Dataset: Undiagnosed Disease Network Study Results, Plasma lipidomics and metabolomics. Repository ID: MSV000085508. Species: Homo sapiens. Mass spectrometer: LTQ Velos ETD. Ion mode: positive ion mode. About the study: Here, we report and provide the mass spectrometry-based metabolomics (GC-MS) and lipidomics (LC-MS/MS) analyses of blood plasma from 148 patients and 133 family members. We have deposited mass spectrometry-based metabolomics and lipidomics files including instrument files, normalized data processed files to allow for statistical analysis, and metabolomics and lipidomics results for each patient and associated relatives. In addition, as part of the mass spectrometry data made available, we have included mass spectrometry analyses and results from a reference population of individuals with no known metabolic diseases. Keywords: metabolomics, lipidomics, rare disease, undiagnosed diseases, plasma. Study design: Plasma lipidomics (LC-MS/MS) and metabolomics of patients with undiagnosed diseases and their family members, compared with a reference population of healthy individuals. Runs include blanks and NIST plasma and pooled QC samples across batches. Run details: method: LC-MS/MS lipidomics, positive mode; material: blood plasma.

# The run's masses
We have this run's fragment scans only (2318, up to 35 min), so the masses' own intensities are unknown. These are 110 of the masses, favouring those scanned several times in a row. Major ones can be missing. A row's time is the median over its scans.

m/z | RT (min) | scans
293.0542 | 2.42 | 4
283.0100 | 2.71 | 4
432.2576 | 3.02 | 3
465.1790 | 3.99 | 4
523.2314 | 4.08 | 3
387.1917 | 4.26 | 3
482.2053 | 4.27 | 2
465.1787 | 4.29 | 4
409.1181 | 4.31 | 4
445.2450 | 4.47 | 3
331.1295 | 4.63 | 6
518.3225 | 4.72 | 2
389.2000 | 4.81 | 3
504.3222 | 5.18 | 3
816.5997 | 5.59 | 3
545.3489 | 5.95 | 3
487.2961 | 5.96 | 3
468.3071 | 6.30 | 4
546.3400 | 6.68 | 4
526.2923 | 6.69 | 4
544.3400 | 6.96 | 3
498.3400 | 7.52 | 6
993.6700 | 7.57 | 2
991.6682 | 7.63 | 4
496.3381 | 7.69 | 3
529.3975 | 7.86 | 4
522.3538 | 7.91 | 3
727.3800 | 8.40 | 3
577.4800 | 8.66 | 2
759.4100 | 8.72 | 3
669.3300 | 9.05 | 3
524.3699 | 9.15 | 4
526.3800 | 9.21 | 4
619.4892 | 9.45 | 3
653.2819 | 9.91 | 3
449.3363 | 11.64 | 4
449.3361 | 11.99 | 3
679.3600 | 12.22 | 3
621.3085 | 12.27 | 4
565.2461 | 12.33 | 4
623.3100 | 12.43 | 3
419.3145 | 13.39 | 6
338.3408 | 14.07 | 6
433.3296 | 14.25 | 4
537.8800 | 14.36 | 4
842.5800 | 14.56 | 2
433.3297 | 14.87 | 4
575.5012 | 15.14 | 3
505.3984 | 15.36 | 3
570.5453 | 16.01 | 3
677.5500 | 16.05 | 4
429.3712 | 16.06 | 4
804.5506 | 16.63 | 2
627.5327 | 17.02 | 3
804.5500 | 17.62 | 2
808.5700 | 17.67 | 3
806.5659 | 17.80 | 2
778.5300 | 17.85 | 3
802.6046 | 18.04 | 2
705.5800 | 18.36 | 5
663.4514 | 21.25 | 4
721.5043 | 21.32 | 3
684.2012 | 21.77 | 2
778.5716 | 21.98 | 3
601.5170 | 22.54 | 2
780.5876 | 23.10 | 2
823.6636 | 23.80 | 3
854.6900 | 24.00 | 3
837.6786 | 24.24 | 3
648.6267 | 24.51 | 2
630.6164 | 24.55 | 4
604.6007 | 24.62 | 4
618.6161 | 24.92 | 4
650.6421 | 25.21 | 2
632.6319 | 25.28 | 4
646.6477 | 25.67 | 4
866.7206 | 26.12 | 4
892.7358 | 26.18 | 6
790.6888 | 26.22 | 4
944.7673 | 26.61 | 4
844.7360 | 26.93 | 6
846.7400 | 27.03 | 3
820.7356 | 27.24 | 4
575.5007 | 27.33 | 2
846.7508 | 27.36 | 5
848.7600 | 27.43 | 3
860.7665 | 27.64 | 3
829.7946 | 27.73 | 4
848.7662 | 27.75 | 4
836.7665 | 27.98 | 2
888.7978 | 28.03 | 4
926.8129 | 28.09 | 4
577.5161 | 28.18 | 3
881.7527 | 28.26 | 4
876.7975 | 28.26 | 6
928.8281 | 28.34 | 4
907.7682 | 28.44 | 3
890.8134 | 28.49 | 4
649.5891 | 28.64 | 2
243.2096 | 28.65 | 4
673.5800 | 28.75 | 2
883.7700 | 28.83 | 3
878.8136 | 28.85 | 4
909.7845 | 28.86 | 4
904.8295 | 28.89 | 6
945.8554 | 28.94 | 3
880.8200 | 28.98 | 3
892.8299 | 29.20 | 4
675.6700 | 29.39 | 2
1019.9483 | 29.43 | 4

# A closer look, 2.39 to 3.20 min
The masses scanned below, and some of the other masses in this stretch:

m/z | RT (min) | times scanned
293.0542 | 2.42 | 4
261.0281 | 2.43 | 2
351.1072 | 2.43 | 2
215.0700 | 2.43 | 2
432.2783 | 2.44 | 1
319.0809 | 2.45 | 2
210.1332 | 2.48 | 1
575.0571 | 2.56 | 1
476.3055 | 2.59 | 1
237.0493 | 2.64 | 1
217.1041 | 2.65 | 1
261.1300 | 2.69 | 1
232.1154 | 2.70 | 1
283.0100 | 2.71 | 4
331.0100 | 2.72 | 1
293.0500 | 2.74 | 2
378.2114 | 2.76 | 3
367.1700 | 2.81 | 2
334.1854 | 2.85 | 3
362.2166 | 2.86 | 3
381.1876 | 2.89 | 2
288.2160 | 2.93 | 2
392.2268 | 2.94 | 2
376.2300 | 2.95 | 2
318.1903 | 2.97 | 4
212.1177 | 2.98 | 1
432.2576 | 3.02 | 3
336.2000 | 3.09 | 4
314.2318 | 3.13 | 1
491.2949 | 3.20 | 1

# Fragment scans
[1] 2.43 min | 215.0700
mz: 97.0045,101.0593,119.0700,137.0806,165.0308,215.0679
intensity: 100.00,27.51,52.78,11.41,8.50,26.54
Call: Low-mass fragments fit 137.0806 C5H13O4+, 119.0700 C5H11O3+.

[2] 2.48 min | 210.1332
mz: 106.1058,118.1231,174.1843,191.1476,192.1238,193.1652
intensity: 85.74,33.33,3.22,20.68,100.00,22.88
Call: Neutral losses: H2O to 192.1238. Low-mass fragments fit 118.1231 C6H16NO+.

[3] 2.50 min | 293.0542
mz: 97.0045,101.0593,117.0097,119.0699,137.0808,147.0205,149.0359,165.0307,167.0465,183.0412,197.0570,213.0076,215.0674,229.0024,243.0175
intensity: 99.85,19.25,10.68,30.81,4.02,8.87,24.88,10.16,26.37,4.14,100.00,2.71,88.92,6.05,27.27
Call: Likely inorganic or metal-containing ion. This scan alone may not settle the call.

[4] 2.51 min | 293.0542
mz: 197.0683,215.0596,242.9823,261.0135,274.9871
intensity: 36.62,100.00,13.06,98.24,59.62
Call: Likely inorganic or metal-containing ion. This scan alone may not settle the call.

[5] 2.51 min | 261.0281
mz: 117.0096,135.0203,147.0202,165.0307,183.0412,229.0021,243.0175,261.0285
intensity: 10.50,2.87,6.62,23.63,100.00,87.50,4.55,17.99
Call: Likely metal adduct ion.

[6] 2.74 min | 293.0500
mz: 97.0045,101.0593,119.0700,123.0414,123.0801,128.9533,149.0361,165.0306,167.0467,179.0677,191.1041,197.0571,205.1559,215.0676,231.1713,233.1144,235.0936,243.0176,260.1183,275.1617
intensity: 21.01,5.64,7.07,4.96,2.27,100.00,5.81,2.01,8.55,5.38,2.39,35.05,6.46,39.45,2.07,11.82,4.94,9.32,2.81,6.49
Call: Low-mass fragments fit 119.0700 C5H11O3+, 101.0593 C5H9O2+.

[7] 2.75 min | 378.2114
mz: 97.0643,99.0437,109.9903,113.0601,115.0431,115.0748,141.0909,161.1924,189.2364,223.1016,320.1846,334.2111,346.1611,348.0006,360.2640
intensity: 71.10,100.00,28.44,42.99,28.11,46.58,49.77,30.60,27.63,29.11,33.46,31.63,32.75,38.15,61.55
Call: Ion formula probably C17H32NO8+. Another ion of the same compound would help confirm this.
Peak assignments: 97.0643 = C6H9O+; 99.0437 = C5H7O2+; 113.0601 = C6H9O2+; 115.0748 = C6H11O2+; 141.0909 = C8H13O2+; 346.1611 = C16H26O8+•

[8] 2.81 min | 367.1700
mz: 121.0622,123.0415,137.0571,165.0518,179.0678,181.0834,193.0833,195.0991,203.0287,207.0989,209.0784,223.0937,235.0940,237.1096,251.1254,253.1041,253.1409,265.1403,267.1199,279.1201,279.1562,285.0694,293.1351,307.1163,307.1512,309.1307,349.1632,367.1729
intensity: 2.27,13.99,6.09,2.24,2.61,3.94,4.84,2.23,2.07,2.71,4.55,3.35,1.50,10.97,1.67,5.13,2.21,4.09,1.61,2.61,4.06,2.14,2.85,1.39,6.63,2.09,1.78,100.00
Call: C17H28NaO7+; most likely C17H28O7 as [M+Na]+. No structure assigned.
Peak assignments: 121.0622 = C6H10NaO+; 123.0415 = C5H8NaO2+; 137.0571 = C6H10NaO2+; 165.0518 = C7H10NaO3+; 179.0678 = C8H12NaO3+ (C9H16O4 lost); 181.0834 = C8H14NaO3+ (C9H14O4 lost); 193.0833 = C9H14NaO3+ (C8H14O4 lost); 195.0991 = C9H16NaO3+ (C8H12O4 lost); 207.0989 = C10H16NaO3+ (C7H12O4 lost); 209.0784 = C9H14NaO4+ (C8H14O3 lost); 223.0937 = C10H16NaO4+ (C7H12O3 lost); 235.0940 = C11H16NaO4+ (C6H12O3 lost); 237.1096 = C11H18NaO4+ (C6H10O3 lost); 251.1254 = C12H20NaO4+ (C5H8O3 lost); 253.1041 = C11H18NaO5+ (C6H10O2 lost); 253.1409 = C12H22NaO4+ (C5H6O3 lost); 265.1403 = C13H22NaO4+ (C4H6O3 lost); 267.1199 = C12H20NaO5+ (C5H8O2 lost); 279.1201 = C13H20NaO5+ (C4H8O2 lost); 279.1562 = C14H24NaO4+ (C3H4O3 lost); 293.1351 = C14H22NaO5+ (C3H6O2 lost); 307.1512 = C15H24NaO5+ (C2H4O2 lost); 309.1307 = C14H22NaO6+ (C3H6O lost); 367.1729 = C17H28NaO7+ (precursor)

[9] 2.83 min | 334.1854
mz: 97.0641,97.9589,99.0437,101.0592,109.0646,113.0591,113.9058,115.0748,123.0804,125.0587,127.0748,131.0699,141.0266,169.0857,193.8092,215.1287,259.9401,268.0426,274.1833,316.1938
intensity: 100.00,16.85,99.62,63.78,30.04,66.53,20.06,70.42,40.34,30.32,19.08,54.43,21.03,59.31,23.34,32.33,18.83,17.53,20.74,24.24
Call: Composition C15H28NO7+; not identified further. This scan alone may not settle the call.
Peak assignments: 97.0641 = C6H9O+; 99.0437 = C5H7O2+; 101.0592 = C5H9O2+; 109.0646 = C7H9O+; 113.0591 = C6H9O2+; 115.0748 = C6H11O2+; 123.0804 = C8H11O+; 125.0587 = C7H9O2+; 127.0748 = C7H11O2+; 131.0699 = C6H11O3+; 169.0857 = C9H13O3+ (C6H15NO4 lost)

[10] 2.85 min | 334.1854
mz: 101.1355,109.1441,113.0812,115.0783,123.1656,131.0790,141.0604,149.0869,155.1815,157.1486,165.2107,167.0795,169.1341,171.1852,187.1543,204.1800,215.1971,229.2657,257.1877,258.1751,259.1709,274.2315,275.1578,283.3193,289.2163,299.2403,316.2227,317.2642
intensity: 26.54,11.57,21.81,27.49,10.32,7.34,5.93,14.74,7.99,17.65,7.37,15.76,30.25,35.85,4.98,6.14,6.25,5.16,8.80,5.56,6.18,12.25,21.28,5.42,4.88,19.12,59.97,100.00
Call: Ion formula probably C15H28NO7+. This scan alone may not settle the call.

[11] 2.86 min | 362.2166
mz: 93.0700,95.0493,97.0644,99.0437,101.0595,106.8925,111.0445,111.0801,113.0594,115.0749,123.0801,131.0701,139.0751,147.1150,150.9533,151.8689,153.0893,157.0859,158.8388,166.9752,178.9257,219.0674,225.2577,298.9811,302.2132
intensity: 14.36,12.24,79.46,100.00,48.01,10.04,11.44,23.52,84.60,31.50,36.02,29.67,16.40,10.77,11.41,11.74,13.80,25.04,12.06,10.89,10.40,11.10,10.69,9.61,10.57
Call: C17H32NO7+; most likely C17H28O7 as [M+NH4]+. No structure assigned. This scan alone may not settle the call.
Peak assignments: 93.0700 = C7H9+; 95.0493 = C6H7O+; 97.0644 = C6H9O+; 99.0437 = C5H7O2+; 101.0595 = C5H9O2+; 111.0445 = C6H7O2+; 111.0801 = C7H11O+; 113.0594 = C6H9O2+; 115.0749 = C6H11O2+; 123.0801 = C8H11O+; 131.0701 = C6H11O3+; 139.0751 = C8H11O2+; 157.0859 = C8H13O3+

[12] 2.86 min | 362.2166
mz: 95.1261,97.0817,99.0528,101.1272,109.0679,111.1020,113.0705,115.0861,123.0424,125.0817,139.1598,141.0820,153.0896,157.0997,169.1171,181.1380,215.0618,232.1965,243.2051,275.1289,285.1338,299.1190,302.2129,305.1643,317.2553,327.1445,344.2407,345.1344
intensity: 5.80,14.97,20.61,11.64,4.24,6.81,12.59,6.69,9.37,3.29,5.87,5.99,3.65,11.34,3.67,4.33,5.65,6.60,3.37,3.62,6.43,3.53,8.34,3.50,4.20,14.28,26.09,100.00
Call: Ion formula probably C17H32NO7+. This scan alone may not settle the call.

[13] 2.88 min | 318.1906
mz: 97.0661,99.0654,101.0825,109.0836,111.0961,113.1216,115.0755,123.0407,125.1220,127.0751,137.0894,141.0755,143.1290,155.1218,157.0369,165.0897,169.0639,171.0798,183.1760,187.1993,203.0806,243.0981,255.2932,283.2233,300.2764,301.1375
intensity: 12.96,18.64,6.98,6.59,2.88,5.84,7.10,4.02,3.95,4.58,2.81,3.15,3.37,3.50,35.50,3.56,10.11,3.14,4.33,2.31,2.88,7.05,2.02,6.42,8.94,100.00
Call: Composition C15H28NO6+; not identified further. This scan alone may not settle the call.

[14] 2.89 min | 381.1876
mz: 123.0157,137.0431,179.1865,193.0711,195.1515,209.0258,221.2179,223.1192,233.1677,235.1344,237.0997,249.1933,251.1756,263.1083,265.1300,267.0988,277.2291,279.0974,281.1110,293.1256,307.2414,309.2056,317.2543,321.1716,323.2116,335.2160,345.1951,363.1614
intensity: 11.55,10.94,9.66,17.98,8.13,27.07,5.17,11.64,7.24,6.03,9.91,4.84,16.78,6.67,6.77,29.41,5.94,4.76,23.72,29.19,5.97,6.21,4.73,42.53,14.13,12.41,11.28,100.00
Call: Ion formula probably C18H30NaO7+. This scan alone may not settle the call.

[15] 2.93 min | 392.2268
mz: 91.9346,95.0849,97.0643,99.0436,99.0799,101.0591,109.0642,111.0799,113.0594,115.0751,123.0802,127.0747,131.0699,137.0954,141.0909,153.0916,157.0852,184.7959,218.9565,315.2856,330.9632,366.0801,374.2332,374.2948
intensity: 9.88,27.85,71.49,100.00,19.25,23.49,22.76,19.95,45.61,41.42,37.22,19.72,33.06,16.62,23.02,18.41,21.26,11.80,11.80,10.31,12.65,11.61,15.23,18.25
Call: Ion formula probably C18H34NO8+.
Peak assignments: 95.0849 = C7H11+; 97.0643 = C6H9O+; 99.0436 = C5H7O2+; 99.0799 = C6H11O+; 101.0591 = C5H9O2+; 109.0642 = C7H9O+; 111.0799 = C7H11O+; 113.0594 = C6H9O2+; 115.0751 = C6H11O2+; 123.0802 = C8H11O+; 127.0747 = C7H11O2+; 131.0699 = C6H11O3+; 137.0954 = C9H13O+; 141.0909 = C8H13O2+; 153.0916 = C9H13O2+; 157.0852 = C8H13O3+

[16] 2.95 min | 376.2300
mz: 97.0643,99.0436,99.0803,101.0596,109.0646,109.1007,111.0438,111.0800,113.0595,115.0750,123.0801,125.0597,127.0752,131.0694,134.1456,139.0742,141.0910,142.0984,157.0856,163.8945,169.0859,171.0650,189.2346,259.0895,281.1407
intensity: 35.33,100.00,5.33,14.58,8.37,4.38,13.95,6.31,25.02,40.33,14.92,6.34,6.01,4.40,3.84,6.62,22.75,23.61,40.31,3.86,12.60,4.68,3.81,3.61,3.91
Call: Ion formula probably C18H34NO7+. Another ion of the same compound would help confirm this.
Peak assignments: 97.0643 = C6H9O+; 99.0436 = C5H7O2+; 99.0803 = C6H11O+; 101.0596 = C5H9O2+; 109.0646 = C7H9O+; 109.1007 = C8H13+; 111.0438 = C6H7O2+; 111.0800 = C7H11O+; 113.0595 = C6H9O2+; 115.0750 = C6H11O2+; 123.0801 = C8H11O+; 125.0597 = C7H9O2+; 127.0752 = C7H11O2+; 131.0694 = C6H11O3+; 139.0742 = C8H11O2+; 141.0910 = C8H13O2+; 157.0856 = C8H13O3+; 169.0859 = C9H13O3+; 171.0650 = C8H11O4+

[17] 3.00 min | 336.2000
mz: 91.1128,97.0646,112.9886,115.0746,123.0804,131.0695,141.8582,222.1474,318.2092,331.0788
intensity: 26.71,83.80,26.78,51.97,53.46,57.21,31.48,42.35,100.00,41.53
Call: Composition C15H30NO7+; not identified further. Another ion of the same compound would help confirm this.
Peak assignments: 97.0646 = C6H9O+; 115.0746 = C6H11O2+; 123.0804 = C8H11O+; 131.0695 = C6H11O3+; 222.1474 = C13H20NO2+

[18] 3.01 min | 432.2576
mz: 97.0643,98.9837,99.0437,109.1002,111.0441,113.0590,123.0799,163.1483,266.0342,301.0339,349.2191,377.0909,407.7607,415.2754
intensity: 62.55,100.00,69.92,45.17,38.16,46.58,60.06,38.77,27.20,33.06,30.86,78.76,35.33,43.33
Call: Ion formula probably C21H38NO8+.
Peak assignments: 97.0643 = C6H9O+; 99.0437 = C5H7O2+; 109.1002 = C8H13+; 111.0441 = C6H7O2+; 113.0590 = C6H9O2+; 123.0799 = C8H11O+; 163.1483 = C12H19+

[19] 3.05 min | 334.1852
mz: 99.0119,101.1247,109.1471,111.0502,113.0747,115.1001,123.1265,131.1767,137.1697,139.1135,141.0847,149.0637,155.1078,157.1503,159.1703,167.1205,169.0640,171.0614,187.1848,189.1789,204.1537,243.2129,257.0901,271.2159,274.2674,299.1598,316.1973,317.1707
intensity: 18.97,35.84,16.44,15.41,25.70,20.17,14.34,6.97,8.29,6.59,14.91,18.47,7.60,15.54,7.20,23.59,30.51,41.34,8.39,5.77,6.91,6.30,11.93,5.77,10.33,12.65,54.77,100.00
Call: Composition C15H28NO7+; not identified further. This scan alone may not settle the call. Much of the strong signal is not assigned to this ion.

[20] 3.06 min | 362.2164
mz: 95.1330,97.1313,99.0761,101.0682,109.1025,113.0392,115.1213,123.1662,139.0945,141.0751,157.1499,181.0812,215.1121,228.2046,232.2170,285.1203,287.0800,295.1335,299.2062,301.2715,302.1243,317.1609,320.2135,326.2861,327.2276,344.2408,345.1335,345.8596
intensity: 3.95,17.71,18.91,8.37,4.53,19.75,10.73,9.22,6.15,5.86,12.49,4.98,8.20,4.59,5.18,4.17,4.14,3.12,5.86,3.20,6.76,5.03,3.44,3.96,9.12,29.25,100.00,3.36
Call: Composition C17H32NO7+; not identified further. This scan alone may not settle the call. Much of the strong signal is not assigned to this ion.

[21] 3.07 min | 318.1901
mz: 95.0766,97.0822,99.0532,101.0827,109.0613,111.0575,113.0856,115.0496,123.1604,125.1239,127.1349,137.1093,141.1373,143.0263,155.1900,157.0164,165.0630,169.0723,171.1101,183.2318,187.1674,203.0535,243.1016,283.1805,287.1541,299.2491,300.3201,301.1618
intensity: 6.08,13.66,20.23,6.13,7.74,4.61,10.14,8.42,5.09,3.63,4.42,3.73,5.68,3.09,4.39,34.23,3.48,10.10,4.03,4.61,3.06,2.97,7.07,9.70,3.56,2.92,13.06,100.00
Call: Composition C15H28NO6+; not identified further. This scan alone may not settle the call.

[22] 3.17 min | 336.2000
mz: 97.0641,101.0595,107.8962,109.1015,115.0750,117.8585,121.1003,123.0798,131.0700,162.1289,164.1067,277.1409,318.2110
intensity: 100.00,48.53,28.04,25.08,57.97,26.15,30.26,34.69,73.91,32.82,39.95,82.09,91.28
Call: Ion formula probably C15H30NO7+. Another ion of the same compound would help confirm this.
Peak assignments: 97.0641 = C6H9O+; 101.0595 = C5H9O2+; 109.1015 = C8H13+; 115.0750 = C6H11O2+; 121.1003 = C9H13+; 123.0798 = C8H11O+; 131.0700 = C6H11O3+; 164.1067 = C10H14NO+

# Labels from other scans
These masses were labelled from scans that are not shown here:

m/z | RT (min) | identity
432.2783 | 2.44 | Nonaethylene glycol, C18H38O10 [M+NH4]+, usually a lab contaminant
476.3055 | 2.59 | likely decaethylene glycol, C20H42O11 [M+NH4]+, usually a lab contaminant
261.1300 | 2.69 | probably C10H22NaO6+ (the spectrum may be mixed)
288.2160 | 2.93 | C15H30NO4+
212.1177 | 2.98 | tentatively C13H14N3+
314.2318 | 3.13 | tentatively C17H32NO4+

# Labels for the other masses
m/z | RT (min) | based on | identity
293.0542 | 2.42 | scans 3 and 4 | probably an inorganic or metal-containing ion
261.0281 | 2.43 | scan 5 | probably a metal adduct ion
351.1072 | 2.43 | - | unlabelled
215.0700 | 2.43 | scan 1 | unlabelled
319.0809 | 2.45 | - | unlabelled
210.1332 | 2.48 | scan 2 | unlabelled
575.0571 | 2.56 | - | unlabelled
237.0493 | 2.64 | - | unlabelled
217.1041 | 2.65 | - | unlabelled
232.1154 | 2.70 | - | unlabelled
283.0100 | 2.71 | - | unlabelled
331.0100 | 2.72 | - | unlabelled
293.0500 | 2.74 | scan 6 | unlabelled
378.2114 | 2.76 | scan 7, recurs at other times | tentatively C17H32NO8+ (perhaps background, or a peak's tail)
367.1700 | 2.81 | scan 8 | probably C17H28O7 [M+Na]+
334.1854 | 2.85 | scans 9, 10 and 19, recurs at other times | probably C15H28NO7+ (perhaps background, or a peak's tail)
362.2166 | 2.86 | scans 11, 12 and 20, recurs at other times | probably C17H28O7 [M+NH4]+ (perhaps background, or a peak's tail)
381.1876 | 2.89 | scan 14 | tentatively C18H30NaO7+
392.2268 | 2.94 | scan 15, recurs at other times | tentatively C18H34NO8+ (perhaps background, or a peak's tail)
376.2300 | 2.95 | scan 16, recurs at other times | tentatively C18H34NO7+ (perhaps background, or a peak's tail)
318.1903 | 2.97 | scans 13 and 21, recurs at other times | probably C15H28NO6+ (perhaps background, or a peak's tail)
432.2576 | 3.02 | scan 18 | tentatively C21H38NO8+
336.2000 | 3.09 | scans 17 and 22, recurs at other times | probably C15H30NO7+ (perhaps background, or a peak's tail)
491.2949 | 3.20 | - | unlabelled